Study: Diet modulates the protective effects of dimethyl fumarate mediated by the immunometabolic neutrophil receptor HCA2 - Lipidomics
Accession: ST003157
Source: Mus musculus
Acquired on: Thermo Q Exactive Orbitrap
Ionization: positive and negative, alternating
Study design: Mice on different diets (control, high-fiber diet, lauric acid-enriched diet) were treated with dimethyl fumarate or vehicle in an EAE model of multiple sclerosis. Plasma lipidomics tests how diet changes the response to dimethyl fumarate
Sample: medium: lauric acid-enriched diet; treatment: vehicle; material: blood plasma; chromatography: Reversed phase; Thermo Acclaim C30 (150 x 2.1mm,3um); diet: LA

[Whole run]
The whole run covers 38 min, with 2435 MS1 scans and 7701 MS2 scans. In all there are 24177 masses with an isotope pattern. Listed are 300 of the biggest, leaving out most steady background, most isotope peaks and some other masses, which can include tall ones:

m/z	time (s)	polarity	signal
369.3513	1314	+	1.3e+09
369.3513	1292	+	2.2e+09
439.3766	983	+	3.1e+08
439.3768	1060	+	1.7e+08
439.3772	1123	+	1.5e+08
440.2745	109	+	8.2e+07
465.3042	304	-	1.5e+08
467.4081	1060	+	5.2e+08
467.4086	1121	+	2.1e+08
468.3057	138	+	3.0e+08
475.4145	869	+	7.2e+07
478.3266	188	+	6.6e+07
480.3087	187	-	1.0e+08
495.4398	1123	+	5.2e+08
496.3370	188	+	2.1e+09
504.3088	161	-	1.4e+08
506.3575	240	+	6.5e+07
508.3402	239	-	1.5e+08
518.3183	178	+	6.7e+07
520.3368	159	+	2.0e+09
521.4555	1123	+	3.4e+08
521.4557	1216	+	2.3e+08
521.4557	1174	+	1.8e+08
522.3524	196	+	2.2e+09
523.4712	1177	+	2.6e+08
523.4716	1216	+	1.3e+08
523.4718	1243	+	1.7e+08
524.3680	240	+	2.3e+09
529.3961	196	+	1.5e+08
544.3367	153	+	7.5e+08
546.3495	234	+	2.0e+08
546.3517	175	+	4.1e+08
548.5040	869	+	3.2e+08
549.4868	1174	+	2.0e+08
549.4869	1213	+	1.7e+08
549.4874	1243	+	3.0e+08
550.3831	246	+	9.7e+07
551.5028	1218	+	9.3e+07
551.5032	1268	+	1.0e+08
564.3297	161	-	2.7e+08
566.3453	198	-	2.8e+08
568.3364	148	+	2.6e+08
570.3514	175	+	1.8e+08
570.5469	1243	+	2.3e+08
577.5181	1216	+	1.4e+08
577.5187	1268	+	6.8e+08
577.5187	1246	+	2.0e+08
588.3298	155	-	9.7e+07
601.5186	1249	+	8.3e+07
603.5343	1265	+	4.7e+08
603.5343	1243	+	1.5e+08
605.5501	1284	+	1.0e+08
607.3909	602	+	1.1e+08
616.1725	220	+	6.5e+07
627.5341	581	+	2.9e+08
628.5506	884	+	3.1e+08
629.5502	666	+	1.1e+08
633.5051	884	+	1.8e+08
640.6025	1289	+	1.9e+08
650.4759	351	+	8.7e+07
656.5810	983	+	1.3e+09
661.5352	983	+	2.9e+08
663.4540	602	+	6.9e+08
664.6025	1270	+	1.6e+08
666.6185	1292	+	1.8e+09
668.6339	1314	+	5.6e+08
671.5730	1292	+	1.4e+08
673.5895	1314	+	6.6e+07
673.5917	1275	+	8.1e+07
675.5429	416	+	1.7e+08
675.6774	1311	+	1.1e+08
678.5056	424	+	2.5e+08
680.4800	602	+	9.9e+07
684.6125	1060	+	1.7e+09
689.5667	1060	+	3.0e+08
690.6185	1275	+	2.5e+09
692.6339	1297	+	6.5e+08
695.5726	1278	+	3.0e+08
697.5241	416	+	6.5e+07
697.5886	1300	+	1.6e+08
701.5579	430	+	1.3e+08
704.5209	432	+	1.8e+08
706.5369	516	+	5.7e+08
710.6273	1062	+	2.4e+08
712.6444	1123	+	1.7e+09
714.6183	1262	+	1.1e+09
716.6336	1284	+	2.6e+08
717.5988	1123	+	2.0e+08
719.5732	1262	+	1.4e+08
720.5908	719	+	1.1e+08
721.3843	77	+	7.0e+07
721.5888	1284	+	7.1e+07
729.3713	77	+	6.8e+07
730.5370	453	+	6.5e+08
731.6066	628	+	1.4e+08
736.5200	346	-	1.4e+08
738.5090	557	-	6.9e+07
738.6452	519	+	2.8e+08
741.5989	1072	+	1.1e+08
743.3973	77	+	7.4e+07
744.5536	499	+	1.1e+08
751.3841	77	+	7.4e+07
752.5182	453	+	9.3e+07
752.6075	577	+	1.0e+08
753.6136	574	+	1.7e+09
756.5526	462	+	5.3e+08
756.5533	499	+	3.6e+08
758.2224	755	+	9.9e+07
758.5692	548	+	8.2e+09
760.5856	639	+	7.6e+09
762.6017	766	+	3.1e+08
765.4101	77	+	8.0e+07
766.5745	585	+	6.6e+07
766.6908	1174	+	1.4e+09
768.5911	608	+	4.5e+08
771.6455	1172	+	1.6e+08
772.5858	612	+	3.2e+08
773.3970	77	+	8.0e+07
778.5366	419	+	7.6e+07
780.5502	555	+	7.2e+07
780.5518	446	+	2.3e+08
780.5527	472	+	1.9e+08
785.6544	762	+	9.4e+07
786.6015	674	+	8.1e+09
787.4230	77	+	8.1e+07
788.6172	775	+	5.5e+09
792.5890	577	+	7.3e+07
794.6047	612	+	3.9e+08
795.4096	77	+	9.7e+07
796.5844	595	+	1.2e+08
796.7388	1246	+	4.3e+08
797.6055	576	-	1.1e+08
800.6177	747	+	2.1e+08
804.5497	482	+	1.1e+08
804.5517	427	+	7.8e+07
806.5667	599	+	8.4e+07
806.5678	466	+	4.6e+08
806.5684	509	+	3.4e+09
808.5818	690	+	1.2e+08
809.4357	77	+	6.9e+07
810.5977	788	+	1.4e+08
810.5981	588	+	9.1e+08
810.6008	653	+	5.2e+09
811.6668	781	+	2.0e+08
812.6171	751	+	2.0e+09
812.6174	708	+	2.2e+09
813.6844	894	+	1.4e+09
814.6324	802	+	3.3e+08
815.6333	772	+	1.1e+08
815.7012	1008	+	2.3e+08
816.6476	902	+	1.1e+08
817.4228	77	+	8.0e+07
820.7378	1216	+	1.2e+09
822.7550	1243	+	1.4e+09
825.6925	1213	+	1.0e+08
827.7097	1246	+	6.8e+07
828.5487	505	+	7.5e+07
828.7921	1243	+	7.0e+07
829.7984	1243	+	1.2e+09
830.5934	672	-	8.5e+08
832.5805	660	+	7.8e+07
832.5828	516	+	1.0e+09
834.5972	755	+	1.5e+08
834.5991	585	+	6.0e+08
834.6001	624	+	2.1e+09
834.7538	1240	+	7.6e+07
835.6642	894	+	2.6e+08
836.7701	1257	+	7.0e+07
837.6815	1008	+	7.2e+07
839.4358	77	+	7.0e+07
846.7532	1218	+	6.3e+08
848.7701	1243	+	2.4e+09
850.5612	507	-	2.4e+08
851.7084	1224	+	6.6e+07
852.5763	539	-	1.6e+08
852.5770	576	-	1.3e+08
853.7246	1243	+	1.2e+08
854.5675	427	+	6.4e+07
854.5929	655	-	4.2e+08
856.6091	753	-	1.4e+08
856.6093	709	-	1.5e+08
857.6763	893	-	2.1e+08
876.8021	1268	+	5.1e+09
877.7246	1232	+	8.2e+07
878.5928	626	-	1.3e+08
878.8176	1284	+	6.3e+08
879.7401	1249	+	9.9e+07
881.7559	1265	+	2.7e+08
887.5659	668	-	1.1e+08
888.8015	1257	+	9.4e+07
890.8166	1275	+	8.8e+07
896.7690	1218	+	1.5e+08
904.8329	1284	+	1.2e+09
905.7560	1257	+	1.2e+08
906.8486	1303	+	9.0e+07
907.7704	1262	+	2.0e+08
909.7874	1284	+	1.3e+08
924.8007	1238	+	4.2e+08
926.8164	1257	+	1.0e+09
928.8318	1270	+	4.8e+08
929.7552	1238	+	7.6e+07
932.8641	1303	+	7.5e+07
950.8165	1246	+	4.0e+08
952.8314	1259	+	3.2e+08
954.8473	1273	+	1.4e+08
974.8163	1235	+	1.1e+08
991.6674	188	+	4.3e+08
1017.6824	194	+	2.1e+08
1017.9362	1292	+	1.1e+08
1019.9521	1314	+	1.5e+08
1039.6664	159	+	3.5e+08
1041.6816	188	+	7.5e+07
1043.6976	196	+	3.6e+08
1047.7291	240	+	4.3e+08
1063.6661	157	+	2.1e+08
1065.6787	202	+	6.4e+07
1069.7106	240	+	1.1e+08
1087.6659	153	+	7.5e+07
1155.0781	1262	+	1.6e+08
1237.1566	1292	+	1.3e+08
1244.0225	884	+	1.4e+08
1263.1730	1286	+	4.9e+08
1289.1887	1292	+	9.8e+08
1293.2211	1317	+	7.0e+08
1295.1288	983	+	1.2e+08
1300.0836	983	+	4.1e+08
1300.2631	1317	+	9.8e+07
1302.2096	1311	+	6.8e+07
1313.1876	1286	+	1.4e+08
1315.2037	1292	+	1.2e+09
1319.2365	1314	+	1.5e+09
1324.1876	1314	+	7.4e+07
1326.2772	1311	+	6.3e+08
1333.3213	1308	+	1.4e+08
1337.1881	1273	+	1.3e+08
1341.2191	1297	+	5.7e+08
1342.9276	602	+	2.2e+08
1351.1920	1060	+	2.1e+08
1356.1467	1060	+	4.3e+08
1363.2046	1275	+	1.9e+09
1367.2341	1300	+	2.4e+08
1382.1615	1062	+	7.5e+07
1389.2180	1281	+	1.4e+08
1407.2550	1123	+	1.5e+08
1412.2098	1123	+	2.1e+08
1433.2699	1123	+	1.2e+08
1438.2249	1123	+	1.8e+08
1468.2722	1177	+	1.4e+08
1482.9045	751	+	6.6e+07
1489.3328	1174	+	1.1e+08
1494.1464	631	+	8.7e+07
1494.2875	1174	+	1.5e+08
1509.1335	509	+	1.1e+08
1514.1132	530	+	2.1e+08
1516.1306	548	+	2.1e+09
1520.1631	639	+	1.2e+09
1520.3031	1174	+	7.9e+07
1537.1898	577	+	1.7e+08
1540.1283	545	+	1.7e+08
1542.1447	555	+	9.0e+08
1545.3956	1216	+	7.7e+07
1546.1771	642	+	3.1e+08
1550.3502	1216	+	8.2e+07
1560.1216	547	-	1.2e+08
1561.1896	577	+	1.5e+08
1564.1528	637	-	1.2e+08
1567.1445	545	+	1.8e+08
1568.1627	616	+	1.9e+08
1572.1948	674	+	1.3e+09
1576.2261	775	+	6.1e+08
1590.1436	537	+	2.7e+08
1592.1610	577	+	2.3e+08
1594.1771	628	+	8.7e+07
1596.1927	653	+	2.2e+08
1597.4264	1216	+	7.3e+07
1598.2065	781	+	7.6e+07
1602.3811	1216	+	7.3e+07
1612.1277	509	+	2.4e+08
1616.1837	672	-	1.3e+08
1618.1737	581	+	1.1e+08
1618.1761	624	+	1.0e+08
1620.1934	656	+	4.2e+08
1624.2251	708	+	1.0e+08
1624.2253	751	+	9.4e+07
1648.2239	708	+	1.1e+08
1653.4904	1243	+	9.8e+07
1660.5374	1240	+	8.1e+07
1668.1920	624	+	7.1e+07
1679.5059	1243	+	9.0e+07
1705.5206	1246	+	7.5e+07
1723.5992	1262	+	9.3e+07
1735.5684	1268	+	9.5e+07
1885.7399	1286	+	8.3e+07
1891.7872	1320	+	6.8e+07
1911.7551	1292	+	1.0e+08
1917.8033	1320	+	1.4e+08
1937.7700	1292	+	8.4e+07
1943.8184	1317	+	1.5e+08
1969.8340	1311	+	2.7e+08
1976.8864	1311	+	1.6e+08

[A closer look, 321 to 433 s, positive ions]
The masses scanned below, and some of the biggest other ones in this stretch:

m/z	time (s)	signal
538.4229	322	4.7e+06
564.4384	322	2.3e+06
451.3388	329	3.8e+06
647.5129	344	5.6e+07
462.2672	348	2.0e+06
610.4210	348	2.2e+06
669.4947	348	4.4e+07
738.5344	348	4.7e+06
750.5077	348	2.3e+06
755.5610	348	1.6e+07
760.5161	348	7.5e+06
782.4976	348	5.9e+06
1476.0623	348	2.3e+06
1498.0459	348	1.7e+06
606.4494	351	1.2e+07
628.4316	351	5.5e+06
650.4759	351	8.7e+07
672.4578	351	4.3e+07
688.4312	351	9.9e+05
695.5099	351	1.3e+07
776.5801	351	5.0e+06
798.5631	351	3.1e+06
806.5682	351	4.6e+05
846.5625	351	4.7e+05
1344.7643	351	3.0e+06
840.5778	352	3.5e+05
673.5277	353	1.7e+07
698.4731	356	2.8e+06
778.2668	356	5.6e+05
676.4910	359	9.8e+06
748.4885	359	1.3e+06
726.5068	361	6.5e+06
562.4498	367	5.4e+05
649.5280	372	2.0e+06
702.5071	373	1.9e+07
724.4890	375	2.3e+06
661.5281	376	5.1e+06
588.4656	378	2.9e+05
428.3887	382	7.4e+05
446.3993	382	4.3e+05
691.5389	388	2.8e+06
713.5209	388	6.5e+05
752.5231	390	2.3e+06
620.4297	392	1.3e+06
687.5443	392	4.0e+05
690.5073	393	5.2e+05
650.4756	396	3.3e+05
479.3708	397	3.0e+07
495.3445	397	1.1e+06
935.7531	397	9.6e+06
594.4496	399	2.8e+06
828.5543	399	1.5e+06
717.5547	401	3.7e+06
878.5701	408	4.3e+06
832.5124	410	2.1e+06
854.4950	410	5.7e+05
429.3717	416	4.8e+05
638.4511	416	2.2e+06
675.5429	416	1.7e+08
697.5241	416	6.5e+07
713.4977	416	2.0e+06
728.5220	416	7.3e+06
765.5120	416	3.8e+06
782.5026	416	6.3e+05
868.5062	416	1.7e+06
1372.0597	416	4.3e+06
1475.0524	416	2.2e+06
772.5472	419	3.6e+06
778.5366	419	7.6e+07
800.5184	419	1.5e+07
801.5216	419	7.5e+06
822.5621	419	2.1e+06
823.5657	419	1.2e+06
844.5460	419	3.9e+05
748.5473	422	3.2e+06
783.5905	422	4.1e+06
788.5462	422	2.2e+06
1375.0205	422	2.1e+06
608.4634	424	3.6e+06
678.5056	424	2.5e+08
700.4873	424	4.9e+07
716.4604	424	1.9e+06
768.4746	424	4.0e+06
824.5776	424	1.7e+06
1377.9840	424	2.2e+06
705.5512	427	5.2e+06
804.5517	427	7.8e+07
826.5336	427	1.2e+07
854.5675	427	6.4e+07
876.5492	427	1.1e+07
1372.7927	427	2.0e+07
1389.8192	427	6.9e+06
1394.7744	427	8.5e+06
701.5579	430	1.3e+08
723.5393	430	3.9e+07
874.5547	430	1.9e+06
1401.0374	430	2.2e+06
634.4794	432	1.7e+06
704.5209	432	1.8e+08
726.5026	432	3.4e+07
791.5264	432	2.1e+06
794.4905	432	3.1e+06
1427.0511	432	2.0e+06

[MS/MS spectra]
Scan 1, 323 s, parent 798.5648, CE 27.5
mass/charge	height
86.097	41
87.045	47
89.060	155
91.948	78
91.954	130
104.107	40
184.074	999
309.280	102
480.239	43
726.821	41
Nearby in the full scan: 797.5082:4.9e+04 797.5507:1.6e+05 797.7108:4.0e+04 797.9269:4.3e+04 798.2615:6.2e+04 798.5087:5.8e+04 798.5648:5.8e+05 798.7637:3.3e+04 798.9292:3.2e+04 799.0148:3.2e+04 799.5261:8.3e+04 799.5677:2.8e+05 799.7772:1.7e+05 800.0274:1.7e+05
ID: Lipid PC 36:4;O (C44H80NO9P, [M+H]+); chains and positions are not fixed. (p = 0.93).
Fragment ions:
- m/z 480.239 C21H39NO9P+
- m/z 309.280 C20H37O2+
- m/z 184.074 C5H15NO4P+
- m/z 104.107 C5H14NO+
- m/z 87.045 C4H7O2+
- m/z 86.097 C5H12N+

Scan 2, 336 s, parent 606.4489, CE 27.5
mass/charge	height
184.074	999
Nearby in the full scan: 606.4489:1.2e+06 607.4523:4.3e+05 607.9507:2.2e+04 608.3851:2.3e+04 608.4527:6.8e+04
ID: Ion C32H65NO7P+, likely [M+H]+ of C32H64NO7P; structure open. (p = 0.96). Class: Glycerophospholipids.
Fragment ions:
- m/z 184.074 C5H15NO4P+

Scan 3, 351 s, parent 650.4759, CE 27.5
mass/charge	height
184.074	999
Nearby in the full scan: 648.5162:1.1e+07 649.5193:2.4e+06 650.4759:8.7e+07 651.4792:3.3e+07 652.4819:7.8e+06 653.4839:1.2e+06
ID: The ion is C34H69NO8P+. (p = 1.00). Class: Glycerophospholipids.
Fragment ions:
- m/z 184.074 C5H15NO4P+

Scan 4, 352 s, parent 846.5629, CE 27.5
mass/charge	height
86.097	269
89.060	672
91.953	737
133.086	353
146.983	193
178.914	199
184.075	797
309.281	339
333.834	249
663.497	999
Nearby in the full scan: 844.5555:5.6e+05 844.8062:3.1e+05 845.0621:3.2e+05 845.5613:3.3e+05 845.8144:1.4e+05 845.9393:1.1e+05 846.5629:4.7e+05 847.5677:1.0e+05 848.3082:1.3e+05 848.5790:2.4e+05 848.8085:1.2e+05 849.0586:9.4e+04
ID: Likely the lipid PC 38:5;O (C46H82NO9P, [M+Na]+). This ion alone may not settle the call. (p = 0.75).
Fragment ions:
- m/z 309.281 C20H37O2+
- m/z 146.983 C2H5NaO4P+
- m/z 86.097 C5H12N+

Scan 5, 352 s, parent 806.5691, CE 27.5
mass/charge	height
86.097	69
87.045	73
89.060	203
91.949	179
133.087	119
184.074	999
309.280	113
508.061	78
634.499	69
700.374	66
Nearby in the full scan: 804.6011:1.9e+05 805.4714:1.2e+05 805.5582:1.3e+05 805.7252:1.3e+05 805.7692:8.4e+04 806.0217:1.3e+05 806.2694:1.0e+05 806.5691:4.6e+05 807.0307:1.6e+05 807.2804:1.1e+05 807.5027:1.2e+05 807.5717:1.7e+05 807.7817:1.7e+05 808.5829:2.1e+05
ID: [M+H]+ of PC 38:6, C46H80NO8P (rule-based lipid annotation).
Fragment ions:
- m/z 634.499 C38H69NO4P+
- m/z 309.280 C20H37O2+
- m/z 184.074 C5H15NO4P+
- m/z 87.045 C4H7O2+
- m/z 86.097 C5H12N+

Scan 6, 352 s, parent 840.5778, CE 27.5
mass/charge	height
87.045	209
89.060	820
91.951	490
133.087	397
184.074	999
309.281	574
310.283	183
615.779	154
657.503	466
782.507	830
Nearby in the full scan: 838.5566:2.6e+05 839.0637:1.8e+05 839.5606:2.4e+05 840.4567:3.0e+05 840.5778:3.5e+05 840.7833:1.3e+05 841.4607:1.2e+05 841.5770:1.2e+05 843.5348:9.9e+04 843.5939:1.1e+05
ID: Fragments with one fitting formula: 89.060 C4H9O2+, 87.045 C4H7O2+. The spectrum may be mixed.

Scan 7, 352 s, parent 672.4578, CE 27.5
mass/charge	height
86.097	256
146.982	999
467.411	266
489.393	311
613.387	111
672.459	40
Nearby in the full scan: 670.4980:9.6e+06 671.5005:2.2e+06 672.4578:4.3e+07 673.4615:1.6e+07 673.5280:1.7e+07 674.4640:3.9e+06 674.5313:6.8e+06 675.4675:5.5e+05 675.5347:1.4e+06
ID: Elutes with scan 3, and the two masses fit one molecule, C34H68NO8P, as [M+H]+ there and [M+Na]+ here. That would make the ion C34H68NNaO8P+.
Fragment ions:
- m/z 672.459 C34H68NNaO8P+ (precursor)
- m/z 613.387 C31H59NaO8P+ (C3H9N lost)
- m/z 146.982 C2H5NaO4P+
- m/z 86.097 C5H12N+

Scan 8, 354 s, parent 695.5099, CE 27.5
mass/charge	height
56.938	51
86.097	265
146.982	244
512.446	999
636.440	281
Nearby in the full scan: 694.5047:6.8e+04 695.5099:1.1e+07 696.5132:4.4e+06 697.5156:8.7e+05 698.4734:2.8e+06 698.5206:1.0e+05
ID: Ion C37H73N2NaO6P+, likely [M+Na]+ of C37H73N2O6P; structure open. (p = 0.99). Class: Sphingolipids.
Fragment ions:
- m/z 636.440 C34H64NNaO6P+ (C3H9N lost)
- m/z 146.982 C2H5NaO4P+
- m/z 86.097 C5H12N+

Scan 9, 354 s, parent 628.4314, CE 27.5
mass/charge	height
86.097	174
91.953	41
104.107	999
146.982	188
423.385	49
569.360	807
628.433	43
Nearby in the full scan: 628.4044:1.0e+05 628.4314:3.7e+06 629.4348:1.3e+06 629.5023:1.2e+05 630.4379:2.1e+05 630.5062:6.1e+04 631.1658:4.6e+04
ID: This mass peaks at the same time as that of scan 2, and together they fit one molecule, C32H64NO7P, as [M+H]+ there and [M+Na]+ here. Likely the lipid LPC 24:1 (C32H64NO7P, [M+Na]+). (p = 0.89).
Fragment ions:
- m/z 628.433 C32H64NNaO7P+ (precursor)
- m/z 569.360 C29H55NaO7P+ (C3H9N lost)
- m/z 146.982 C2H5NaO4P+
- m/z 104.107 C5H14NO+
- m/z 86.097 C5H12N+

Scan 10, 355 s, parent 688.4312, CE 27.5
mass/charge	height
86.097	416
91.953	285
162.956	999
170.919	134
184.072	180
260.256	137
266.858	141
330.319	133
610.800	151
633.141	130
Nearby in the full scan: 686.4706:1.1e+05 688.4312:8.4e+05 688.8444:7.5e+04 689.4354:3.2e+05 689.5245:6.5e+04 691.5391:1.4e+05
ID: Appears at about the same time as scan 3, and together they fit one molecule, C34H68NO8P, as [M+H]+ there and [M+K]+ here. That would make the ion C34H68KNO8P+.
Fragment ions:
- m/z 330.319 C23H40N+
- m/z 162.956 C2H5KO4P+
- m/z 86.097 C5H12N+

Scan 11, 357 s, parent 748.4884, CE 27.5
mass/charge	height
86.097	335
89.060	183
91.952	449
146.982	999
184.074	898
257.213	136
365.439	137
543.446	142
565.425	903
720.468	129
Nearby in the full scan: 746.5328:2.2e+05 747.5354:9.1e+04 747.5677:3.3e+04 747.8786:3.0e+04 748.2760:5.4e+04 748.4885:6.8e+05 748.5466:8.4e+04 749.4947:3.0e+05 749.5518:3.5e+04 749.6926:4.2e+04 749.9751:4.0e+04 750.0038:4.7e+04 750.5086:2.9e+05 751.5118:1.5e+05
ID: Ion C40H72NNaO8P+, likely [M+Na]+ of C40H72NO8P; structure open. (p = 0.91). Class: Glycerophospholipids.
Fragment ions:
- m/z 257.213 C15H29O3+
- m/z 146.982 C2H5NaO4P+
- m/z 86.097 C5H12N+

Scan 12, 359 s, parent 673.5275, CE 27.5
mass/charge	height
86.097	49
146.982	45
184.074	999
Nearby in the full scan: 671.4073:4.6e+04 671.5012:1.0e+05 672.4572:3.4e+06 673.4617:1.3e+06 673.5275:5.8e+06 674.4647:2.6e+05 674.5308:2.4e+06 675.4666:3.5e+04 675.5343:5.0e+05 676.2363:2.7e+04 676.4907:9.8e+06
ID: Elutes with scan 8, and the two masses fit one molecule, C37H73N2O6P, as [M+Na]+ there and [M+H]+ here. That would make the ion C37H74N2O6P+.
Fragment ions:
- m/z 184.074 C5H15NO4P+
- m/z 86.097 C5H12N+

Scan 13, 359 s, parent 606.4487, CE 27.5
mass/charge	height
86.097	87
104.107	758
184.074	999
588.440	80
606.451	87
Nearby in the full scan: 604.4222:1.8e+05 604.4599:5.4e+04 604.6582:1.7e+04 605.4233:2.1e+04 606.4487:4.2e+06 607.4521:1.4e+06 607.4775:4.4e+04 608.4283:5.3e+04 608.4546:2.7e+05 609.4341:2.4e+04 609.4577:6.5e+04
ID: Appears at about the same time as scan 9, and the two masses fit one molecule, C32H64NO7P, as [M+Na]+ there and [M+H]+ here. LPC 24:1, C32H64NO7P, [M+H]+; lysophosphatidylcholine by its class-specific fragments. The chain is known only by its carbons and double bonds.
Fragment ions:
- m/z 606.451 C32H65NO7P+ (precursor)
- m/z 588.440 C32H63NO6P+ (H2O lost)
- m/z 184.074 C5H15NO4P+
- m/z 104.107 C5H14NO+
- m/z 86.097 C5H12N+

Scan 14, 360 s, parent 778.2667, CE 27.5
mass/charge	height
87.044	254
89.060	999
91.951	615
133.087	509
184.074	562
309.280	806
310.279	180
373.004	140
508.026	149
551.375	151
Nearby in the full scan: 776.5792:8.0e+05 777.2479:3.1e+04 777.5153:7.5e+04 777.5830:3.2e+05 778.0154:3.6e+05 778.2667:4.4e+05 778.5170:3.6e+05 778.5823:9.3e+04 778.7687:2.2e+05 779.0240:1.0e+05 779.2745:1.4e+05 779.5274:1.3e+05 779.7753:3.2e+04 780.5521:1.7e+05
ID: Fragments with one fitting formula: 89.060 C4H9O2+, 87.044 C4H7O2+. The spectrum may be mixed.

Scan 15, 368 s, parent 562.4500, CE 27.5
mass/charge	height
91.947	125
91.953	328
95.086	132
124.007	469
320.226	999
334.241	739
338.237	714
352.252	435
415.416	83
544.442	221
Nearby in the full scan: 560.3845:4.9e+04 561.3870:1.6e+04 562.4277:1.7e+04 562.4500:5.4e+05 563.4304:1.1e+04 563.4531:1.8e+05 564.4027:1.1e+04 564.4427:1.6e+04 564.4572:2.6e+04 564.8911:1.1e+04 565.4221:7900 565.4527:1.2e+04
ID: Ion C31H64NO5S+, likely [M+H]+ of C31H63NO5S; structure open. (p = 0.96). Class: Fatty Acyls.
Fragment ions:
- m/z 544.442 C31H62NO4S+ (H2O lost)
- m/z 415.416 C26H55O3+
- m/z 352.252 C17H38NO4S+
- m/z 338.237 C16H36NO4S+
- m/z 334.241 C17H36NO3S+
- m/z 320.226 C16H34NO3S+
- m/z 124.007 C2H6NO3S+
- m/z 95.086 C7H11+
Ranked candidates for C31H63NO5S [M+H]+:
- 3-hydroxy-2-(tetradecanoylamino)heptadecane-1-sulfonic acid, CCCCCCCCCCCCCCC(O)C(CS(=O)(=O)O)NC(=O)CCCCCCCCCCCCC: 0.25
- 3-hydroxy-2-(pentadecanoylamino)hexadecane-1-sulfonic acid, CCCCCCCCCCCCCCC(=O)NC(CS(=O)(=O)O)C(O)CCCCCCCCCCCCC: 0.16
- not listed: 0.59

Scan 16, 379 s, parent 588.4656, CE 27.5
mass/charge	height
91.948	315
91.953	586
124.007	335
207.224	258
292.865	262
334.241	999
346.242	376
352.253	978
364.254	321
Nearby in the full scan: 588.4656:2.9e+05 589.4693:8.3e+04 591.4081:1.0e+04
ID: The ion is C33H66NO5S+. (p = 0.95).
Fragment ions:
- m/z 364.254 C18H38NO4S+
- m/z 352.253 C17H38NO4S+
- m/z 346.242 C18H36NO3S+
- m/z 334.241 C17H36NO3S+
- m/z 124.007 C2H6NO3S+

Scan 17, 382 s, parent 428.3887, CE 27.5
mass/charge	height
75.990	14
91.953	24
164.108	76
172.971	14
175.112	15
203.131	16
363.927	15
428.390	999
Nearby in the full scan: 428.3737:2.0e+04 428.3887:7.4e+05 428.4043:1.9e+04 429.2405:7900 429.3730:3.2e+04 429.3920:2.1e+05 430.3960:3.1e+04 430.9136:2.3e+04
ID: The ion is C29H50NO+. This ion alone may not settle the call. (p = 0.96).
Fragment ions:
- m/z 428.390 C29H50NO+ (precursor)
- m/z 175.112 C12H15O+
- m/z 164.108 C10H14NO+

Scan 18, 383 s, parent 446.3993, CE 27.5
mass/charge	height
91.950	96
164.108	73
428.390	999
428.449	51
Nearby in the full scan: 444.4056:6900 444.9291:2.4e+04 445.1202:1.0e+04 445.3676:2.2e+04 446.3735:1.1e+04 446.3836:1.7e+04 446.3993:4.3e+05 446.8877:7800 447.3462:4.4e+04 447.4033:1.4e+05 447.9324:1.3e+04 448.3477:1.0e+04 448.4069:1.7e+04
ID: The ion is C29H52NO2+. (p = 0.99).
Fragment ions:
- m/z 428.390 C29H50NO+ (H2O lost)
- m/z 164.108 C10H14NO+

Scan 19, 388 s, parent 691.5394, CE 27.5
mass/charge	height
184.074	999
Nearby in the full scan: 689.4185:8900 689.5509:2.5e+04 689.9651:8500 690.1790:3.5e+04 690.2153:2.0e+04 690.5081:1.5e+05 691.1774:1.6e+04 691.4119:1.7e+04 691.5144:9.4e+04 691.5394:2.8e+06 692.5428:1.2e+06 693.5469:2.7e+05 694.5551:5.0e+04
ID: Likely the lipid SM 32:1;O3 (C37H75N2O7P, [M+H]+). This scan alone may not settle the call. (p = 0.75).
Fragment ions:
- m/z 184.074 C5H15NO4P+

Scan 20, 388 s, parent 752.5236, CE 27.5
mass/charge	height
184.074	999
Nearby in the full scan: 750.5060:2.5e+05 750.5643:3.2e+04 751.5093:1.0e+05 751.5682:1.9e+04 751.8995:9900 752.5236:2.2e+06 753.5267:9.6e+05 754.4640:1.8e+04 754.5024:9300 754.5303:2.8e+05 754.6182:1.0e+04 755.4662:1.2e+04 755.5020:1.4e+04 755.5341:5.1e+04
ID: Lipid PC 34:5 (C42H74NO8P, [M+H]+); chains and positions are not fixed. (p = 0.99).
Fragment ions:
- m/z 184.074 C5H15NO4P+

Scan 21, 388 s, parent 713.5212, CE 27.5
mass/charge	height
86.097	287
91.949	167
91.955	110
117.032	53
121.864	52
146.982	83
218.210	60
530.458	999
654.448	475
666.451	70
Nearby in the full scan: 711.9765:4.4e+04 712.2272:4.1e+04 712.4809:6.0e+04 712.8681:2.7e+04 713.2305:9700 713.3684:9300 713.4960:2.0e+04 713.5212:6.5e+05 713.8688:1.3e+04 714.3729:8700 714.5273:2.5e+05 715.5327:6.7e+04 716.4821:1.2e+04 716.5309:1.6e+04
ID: Comes out with scan 19, and together they fit one molecule, C37H75N2O7P, as [M+H]+ there and [M+Na]+ here. Lipid SM 32:1;O3 (C37H75N2O7P, [M+Na]+); chains and positions are not fixed. (p = 0.92).
Fragment ions:
- m/z 654.448 C34H66NNaO7P+ (C3H9N lost)
- m/z 218.210 C12H28NO2+
- m/z 146.982 C2H5NaO4P+
- m/z 86.097 C5H12N+

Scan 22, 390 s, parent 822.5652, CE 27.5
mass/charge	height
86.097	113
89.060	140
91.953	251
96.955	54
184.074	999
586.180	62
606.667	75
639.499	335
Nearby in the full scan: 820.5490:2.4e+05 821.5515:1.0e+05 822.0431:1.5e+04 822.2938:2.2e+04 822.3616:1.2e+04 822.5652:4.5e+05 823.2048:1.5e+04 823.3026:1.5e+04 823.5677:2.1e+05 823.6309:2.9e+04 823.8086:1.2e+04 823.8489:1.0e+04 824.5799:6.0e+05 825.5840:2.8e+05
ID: The ion is C44H82NNaO9P+. (p = 0.90). Class: Glycerophospholipids. This ion alone may not settle the call.
Fragment ions:
- m/z 86.097 C5H12N+

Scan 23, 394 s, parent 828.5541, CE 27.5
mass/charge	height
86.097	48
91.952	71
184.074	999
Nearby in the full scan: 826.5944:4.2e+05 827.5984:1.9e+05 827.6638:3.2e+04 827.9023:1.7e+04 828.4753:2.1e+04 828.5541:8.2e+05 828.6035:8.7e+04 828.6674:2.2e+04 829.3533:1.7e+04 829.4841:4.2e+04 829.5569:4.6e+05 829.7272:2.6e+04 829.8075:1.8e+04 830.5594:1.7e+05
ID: PC 40:9, C48H78NO8P, [M+H]+; phosphatidylcholine by its class-specific fragments.
Fragment ions:
- m/z 184.074 C5H15NO4P+
- m/z 86.097 C5H12N+

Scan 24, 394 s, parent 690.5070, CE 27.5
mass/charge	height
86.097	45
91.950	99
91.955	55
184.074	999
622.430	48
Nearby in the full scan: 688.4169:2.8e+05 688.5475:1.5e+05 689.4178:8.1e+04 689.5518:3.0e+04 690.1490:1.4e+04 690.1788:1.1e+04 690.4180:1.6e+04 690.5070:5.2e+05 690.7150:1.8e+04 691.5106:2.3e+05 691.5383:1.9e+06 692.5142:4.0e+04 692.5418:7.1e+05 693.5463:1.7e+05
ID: Lipid: PC 29:1 (C37H72NO8P, [M+H]+).
Fragment ions:
- m/z 184.074 C5H15NO4P+
- m/z 86.097 C5H12N+

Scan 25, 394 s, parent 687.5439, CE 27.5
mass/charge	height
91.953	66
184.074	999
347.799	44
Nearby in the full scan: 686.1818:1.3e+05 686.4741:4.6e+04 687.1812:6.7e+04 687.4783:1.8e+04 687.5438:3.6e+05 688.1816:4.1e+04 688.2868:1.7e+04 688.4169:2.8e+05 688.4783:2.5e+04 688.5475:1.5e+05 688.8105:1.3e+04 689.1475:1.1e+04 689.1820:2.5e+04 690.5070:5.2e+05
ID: [M+H]+ of SM 33:2;O2, C38H75N2O6P (rule-based lipid annotation). Sum composition; the individual chains are not resolved.
Fragment ions:
- m/z 184.074 C5H15NO4P+

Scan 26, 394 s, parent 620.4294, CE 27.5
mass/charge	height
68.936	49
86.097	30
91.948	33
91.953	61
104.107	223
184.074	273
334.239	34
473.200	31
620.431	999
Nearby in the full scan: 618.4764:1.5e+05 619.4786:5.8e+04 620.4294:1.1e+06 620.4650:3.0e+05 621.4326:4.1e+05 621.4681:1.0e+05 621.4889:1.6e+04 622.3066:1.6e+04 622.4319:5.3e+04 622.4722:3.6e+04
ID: phosphatidylcholine; PC 24:1; C32H62NO8P; [M+H]+.
Fragment ions:
- m/z 620.431 C32H63NO8P+ (precursor)
- m/z 334.239 C20H32NO3+
- m/z 184.074 C5H15NO4P+
- m/z 104.107 C5H14NO+
- m/z 86.097 C5H12N+

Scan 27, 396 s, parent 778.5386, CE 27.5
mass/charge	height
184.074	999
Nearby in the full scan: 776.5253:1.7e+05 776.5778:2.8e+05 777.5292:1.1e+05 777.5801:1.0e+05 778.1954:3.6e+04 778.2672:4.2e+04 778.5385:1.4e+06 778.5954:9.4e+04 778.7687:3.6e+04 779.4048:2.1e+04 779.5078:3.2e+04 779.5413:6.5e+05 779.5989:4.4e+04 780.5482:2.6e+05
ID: [M+H]+ of PC 36:6, C44H76NO8P (rule-based lipid annotation).
Fragment ions:
- m/z 184.074 C5H15NO4P+

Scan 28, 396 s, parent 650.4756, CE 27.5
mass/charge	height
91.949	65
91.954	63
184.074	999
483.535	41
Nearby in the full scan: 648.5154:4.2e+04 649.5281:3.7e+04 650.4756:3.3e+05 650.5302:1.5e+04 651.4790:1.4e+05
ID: PC 26:0, C34H68NO8P, [M+H]+; phosphatidylcholine by its class-specific fragments.
Fragment ions:
- m/z 184.074 C5H15NO4P+

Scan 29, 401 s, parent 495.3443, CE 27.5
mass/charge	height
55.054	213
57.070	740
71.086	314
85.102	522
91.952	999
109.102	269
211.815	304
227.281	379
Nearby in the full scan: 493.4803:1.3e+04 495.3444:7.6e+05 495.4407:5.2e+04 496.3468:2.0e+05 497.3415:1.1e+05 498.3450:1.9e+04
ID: Fragments with one fitting formula: 109.102 C8H13+, 85.102 C6H13+, 71.086 C5H11+, 57.070 C4H9+, 55.054 C4H7+.

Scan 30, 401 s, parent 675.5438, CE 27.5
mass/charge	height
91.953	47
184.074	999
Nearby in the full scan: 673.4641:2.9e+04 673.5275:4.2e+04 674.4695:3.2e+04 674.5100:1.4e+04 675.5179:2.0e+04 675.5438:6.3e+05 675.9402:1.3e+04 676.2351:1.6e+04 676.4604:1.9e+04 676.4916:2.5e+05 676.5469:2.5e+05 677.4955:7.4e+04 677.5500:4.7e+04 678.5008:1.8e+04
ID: Fragments are those of a sphingomyelin. Mass fits SM 32:1;O2, C37H75N2O6P, as [M+H]+. Only the total of carbons and double bonds is known.
Fragment ions:
- m/z 184.074 C5H15NO4P+

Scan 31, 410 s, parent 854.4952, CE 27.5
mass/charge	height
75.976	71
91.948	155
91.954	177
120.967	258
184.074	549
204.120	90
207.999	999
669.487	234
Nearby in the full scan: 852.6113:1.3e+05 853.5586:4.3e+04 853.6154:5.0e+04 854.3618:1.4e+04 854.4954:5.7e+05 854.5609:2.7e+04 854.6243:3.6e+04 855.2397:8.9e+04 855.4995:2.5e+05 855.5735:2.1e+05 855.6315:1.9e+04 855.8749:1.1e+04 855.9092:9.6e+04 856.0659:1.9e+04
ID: Ion C46H74NNaO10P+, likely [M+Na]+ of C46H74NO10P; structure open. (p = 0.98). Class: Glycerophospholipids.
Fragment ions:
- m/z 207.999 C3H8NNaO6P+

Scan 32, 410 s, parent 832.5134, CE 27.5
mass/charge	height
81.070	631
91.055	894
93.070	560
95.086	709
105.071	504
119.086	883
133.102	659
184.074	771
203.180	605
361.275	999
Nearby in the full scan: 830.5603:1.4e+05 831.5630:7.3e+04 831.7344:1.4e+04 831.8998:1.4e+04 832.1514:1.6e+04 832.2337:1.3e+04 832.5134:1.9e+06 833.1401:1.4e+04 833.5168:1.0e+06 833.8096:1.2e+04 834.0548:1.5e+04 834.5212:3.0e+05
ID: Comes out with scan 31, and together they fit one molecule, C46H74NO10P, as [M+Na]+ there and [M+H]+ here. Level 3: PS 40:8 | C46H74NO10P | [M+H]+. Only the total of carbons and double bonds is known.
Fragment ions:
- m/z 361.275 C23H37O3+
- m/z 203.180 C15H23+
- m/z 133.102 C10H13+
- m/z 119.086 C9H11+
- m/z 105.071 C8H9+
- m/z 95.086 C7H11+
- m/z 93.070 C7H9+
- m/z 91.055 C7H7+
- m/z 81.070 C6H9+

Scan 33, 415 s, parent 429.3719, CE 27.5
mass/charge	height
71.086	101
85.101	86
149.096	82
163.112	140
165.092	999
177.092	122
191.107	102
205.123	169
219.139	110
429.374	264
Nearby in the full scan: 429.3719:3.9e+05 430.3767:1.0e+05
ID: The ion is C29H49O2+. (p = 0.98). Class: Prenol lipids.
Fragment ions:
- m/z 429.374 C29H49O2+ (precursor)
- m/z 219.139 C14H19O2+
- m/z 205.123 C13H17O2+
- m/z 191.107 C12H15O2+
- m/z 177.092 C11H13O2+
- m/z 165.092 C10H13O2+
- m/z 163.112 C11H15O+
- m/z 149.096 C10H13O+
- m/z 85.101 C6H13+
- m/z 71.086 C5H11+
Ranked candidates for C29H48O2 [M+H]+:
- Cc1c(C)c2c(c(C)c1O)CCC(C)(C=CCC(C)CCCC(C)CCCC(C)C)O2: 0.26
- not listed: 0.74

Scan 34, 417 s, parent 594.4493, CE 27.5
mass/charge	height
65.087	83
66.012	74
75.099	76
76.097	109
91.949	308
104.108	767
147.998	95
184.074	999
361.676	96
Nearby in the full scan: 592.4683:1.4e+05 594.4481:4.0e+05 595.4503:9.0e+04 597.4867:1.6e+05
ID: LPC 23:0, C31H64NO7P, [M+H]+; lysophosphatidylcholine by its class-specific fragments. Branching and the place of the chain on the backbone are not determined.
Fragment ions:
- m/z 184.074 C5H15NO4P+
- m/z 104.108 C5H14NO+

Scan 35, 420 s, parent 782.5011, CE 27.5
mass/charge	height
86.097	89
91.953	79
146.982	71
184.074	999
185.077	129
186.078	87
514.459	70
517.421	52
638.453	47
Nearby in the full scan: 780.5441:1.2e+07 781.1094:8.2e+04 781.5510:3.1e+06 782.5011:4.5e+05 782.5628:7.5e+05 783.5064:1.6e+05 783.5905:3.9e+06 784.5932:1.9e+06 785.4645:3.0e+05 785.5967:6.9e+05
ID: Tentative composition C42H73NO10P+. (p = 0.56) The spectrum may be mixed.
Fragment ions:
- m/z 638.453 C36H65NO6P+
- m/z 184.074 C5H15NO4P+
- m/z 86.097 C5H12N+

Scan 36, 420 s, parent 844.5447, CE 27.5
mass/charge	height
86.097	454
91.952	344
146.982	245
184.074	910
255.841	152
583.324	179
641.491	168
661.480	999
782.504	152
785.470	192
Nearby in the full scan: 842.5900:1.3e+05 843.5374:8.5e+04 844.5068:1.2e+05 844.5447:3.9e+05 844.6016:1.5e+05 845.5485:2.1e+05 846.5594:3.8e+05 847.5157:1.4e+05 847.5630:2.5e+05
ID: Tentative composition C46H80NNaO9P+. (p = 0.76).
Fragment ions:
- m/z 785.470 C43H71NaO9P+ (C3H9N lost)
- m/z 146.982 C2H5NaO4P+
- m/z 86.097 C5H12N+

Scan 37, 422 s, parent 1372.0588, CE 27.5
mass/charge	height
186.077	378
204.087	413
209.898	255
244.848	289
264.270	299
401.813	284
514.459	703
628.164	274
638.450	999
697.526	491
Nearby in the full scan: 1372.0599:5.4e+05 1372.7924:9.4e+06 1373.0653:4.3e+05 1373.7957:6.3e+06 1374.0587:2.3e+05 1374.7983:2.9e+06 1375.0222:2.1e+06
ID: This mass peaks at the same time as that of scan 30, and the two masses fit one molecule, C37H75N2O6P, as [M+H]+ there and [2M+Na]+ here. The ion is then C74H150N4NaO12P2+.

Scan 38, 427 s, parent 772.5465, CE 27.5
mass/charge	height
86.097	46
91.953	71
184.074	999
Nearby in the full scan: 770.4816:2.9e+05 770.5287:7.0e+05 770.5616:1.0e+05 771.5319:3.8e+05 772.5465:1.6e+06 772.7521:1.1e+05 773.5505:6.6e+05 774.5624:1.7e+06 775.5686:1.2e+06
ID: Likely the lipid PC 34:3;O (C42H78NO9P, [M+H]+). This scan alone may not settle the call. (p = 0.74).
Fragment ions:
- m/z 184.074 C5H15NO4P+
- m/z 86.097 C5H12N+

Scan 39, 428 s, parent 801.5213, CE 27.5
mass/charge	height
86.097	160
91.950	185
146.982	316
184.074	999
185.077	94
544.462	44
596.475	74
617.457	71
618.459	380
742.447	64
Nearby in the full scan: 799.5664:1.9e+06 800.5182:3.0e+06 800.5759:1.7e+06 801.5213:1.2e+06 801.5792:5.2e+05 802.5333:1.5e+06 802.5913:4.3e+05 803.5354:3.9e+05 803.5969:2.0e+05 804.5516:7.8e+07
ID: Likely the lipid PC 38:9 (C46H74NO8P, [M+H]+). What was isolated is the M+1 isotope of that ion. (p = 0.84)

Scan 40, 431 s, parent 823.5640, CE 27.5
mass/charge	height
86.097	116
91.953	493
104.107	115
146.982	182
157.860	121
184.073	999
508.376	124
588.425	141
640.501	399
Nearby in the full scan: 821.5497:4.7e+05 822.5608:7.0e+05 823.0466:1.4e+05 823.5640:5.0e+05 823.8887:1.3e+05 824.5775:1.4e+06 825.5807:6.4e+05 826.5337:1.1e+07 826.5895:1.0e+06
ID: Tentatively the lipid PC 38:6;O (C46H80NO9P, [M+H]+). What was isolated is the M+1 isotope of that ion. (p = 0.55)

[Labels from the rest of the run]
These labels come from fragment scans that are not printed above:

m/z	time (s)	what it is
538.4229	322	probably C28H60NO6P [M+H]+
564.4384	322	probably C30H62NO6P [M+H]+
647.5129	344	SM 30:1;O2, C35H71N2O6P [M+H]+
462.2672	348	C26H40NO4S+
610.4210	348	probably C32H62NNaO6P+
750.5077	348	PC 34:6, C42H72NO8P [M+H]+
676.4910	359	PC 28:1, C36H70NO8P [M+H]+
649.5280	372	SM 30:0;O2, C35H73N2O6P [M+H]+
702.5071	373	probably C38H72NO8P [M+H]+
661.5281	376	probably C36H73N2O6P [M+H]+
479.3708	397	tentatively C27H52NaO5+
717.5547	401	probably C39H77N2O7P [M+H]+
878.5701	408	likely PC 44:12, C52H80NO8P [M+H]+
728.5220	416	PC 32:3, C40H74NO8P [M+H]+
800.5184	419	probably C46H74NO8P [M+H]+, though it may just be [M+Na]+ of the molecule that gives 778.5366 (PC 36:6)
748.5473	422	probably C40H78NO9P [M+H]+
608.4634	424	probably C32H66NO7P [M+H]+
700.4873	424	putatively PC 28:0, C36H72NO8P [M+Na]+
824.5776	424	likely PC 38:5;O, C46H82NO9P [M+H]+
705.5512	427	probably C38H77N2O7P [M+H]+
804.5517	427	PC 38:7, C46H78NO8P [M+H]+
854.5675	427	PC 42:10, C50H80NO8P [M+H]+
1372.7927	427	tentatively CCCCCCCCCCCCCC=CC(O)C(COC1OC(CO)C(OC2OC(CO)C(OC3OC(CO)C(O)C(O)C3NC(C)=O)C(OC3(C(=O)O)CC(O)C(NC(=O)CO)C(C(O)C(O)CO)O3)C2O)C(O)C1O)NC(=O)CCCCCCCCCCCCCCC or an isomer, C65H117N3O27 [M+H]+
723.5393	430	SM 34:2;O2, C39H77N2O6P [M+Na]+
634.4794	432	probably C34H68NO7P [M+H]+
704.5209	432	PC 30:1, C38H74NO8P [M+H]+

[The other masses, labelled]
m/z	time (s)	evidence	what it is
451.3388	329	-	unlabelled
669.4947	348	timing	probably [M+Na]+ of the molecule that gives 647.5129 (SM 30:1;O2)
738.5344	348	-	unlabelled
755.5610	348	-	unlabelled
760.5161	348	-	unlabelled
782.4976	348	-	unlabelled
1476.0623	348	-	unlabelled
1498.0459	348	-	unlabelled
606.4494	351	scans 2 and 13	LPC 24:1, C32H64NO7P [M+H]+
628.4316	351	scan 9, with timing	probably [M+Na]+ of the molecule that gives 606.4494 (LPC 24:1)
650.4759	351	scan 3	C34H69NO8P+, which with 672.4578 and 688.4312 fits [M+H]+ of C34H68NO8P
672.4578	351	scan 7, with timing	probably [M+Na]+ of the molecule that gives 650.4759 (C34H68NO8P)
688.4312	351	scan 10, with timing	probably [M+K]+ of the molecule that gives 650.4759 (C34H68NO8P)
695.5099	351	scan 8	probably C37H73N2O6P [M+Na]+
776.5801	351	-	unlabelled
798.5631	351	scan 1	PC 36:4;O, C44H80NO9P [M+H]+
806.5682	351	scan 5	PC 38:6, C46H80NO8P [M+H]+
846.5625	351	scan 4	likely PC 38:5;O, C46H82NO9P [M+Na]+
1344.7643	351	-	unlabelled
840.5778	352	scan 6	unlabelled
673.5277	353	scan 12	probably C37H73N2O6P [M+H]+
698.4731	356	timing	probably [M+Na]+ of the molecule that gives 676.4910 (PC 28:1)
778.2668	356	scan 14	unlabelled
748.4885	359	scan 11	probably C40H72NO8P [M+Na]+
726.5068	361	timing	probably [M+H]+ of the molecule that gives 748.4885 (C40H72NO8P)
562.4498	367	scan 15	probably C31H63NO5S [M+H]+
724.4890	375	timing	probably [M+Na]+ of the molecule that gives 702.5071 (C38H72NO8P)
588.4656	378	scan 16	C33H66NO5S+
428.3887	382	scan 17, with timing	C29H50NO+, probably an in-source fragment of the molecule that gives 446.3993 (C29H52NO2+)
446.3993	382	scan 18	C29H52NO2+
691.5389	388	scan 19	likely SM 32:1;O3, C37H75N2O7P [M+H]+
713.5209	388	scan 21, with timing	probably [M+Na]+ of the molecule that gives 691.5389 (likely SM 32:1;O3)
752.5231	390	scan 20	PC 34:5, C42H74NO8P [M+H]+
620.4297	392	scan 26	PC 24:1, C32H62NO8P [M+H]+
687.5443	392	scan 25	SM 33:2;O2, C38H75N2O6P [M+H]+
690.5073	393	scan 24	PC 29:1, C37H72NO8P [M+H]+
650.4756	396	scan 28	PC 26:0, C34H68NO8P [M+H]+
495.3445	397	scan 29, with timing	probably [M+K]+ of the molecule that gives 479.3708 (tentatively C27H52O5)
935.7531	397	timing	probably [2M+Na]+ of the molecule that gives 479.3708 (tentatively C27H52O5)
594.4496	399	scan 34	LPC 23:0, C31H64NO7P [M+H]+
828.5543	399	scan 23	PC 40:9, C48H78NO8P [M+H]+
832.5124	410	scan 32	PS 40:8, C46H74NO10P [M+H]+
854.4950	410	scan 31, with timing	probably [M+Na]+ of the molecule that gives 832.5124 (PS 40:8)
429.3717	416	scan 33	C29H49O2+
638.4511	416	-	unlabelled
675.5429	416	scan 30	SM 32:1;O2, C37H75N2O6P [M+H]+
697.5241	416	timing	probably [M+Na]+ of the molecule that gives 675.5429 (SM 32:1;O2)
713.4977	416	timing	probably [M+K]+ of the molecule that gives 675.5429 (SM 32:1;O2)
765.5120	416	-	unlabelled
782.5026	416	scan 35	tentatively C42H73NO10P+ (the spectrum may be mixed)
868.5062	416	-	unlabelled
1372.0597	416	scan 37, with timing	probably [2M+Na]+ of the molecule that gives 675.5429 (SM 32:1;O2)
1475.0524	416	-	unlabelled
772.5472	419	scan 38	likely PC 34:3;O, C42H78NO9P [M+H]+
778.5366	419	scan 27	PC 36:6, C44H76NO8P [M+H]+
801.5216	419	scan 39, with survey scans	probably an isotope peak of 800.5184
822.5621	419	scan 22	probably C44H82NNaO9P+
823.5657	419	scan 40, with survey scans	probably an isotope peak of 822.5621
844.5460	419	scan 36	tentatively C46H80NNaO9P+
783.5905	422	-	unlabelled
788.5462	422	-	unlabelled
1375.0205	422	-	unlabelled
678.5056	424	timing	probably [M+H]+ of the molecule that gives 700.4873 (putatively PC 28:0)
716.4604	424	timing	probably [M+K]+ of the molecule that gives 700.4873 (putatively PC 28:0)
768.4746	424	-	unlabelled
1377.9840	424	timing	probably [2M+Na]+ of the molecule that gives 700.4873 (putatively PC 28:0)
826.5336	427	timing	probably [M+Na]+ of the molecule that gives 804.5517 (PC 38:7)
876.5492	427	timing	probably [M+Na]+ of the molecule that gives 854.5675 (PC 42:10)
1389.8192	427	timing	probably [M+NH4]+ of the molecule that gives 1372.7927 (C65H117N3O27)
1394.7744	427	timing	probably [M+Na]+ of the molecule that gives 1372.7927 (C65H117N3O27)
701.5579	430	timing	probably [M+H]+ of the molecule that gives 723.5393 (SM 34:2;O2)
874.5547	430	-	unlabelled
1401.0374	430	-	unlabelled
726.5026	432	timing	probably [M+Na]+ of the molecule that gives 704.5209 (PC 30:1)
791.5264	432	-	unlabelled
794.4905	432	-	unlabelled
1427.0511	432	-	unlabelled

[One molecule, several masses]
- At 344 s, 2 masses probably come from one molecule, SM 30:1;O2 (C35H71N2O6P): 647.5129 [M+H]+ and 669.4947 [M+Na]+.
- At 351 s, 2 masses probably come from one molecule, LPC 24:1 (C32H64NO7P): 606.4494 [M+H]+ and 628.4316 [M+Na]+.
- At 351 s, 3 masses probably come from one molecule, C34H68NO8P: 650.4759 [M+H]+, 672.4578 [M+Na]+ and 688.4312 [M+K]+.
- At 359 s, 2 masses probably come from one molecule, PC 28:1 (C36H70NO8P): 676.4910 [M+H]+ and 698.4731 [M+Na]+.
- At 359 s, 2 masses probably come from one molecule, C40H72NO8P: 748.4885 [M+Na]+ and 726.5068 [M+H]+.
- At 373 s, 2 masses probably come from one molecule, C38H72NO8P: 702.5071 [M+H]+ and 724.4890 [M+Na]+.
- At 388 s, 2 masses probably come from one molecule, likely SM 32:1;O3 (C37H75N2O7P): 691.5389 [M+H]+ and 713.5209 [M+Na]+.
- At 397 s, 3 masses probably come from one molecule, C27H52O5: 479.3708 [M+Na]+, 495.3445 [M+K]+ and 935.7531 [2M+Na]+.
- At 410 s, 2 masses probably come from one molecule, PS 40:8 (C46H74NO10P): 832.5124 [M+H]+ and 854.4950 [M+Na]+.
- At 416 s, 4 masses probably come from one molecule, SM 32:1;O2 (C37H75N2O6P): 675.5429 [M+H]+, 697.5241 [M+Na]+, 713.4977 [M+K]+ and 1372.0597 [2M+Na]+.
- At 424 s, 4 masses probably come from one molecule, putatively PC 28:0 (C36H72NO8P): 700.4873 [M+Na]+, 678.5056 [M+H]+, 716.4604 [M+K]+ and 1377.9840 [2M+Na]+.
- At 427 s, 2 masses probably come from one molecule, PC 38:7 (C46H78NO8P): 804.5517 [M+H]+ and 826.5336 [M+Na]+.
- At 427 s, 2 masses probably come from one molecule, PC 42:10 (C50H80NO8P): 854.5675 [M+H]+ and 876.5492 [M+Na]+.
- At 427 s, 3 masses probably come from one molecule, tentatively CCCCCCCCCCCCCC=CC(O)C(COC1OC(CO)C(OC2OC(CO)C(OC3OC(CO)C(O)C(O)C3NC(C)=O)C(OC3(C(=O)O)CC(O)C(NC(=O)CO)C(C(O)C(O)CO)O3)C2O)C(O)C1O)NC(=O)CCCCCCCCCCCCCCC or an isomer (C65H117N3O27): 1372.7927 [M+H]+, 1394.7744 [M+Na]+ and 1389.8192 [M+NH4]+.
- At 430 s, 2 masses probably come from one molecule, SM 34:2;O2 (C39H77N2O6P): 723.5393 [M+Na]+ and 701.5579 [M+H]+.
- At 432 s, 2 masses probably come from one molecule, PC 30:1 (C38H74NO8P): 704.5209 [M+H]+ and 726.5026 [M+Na]+.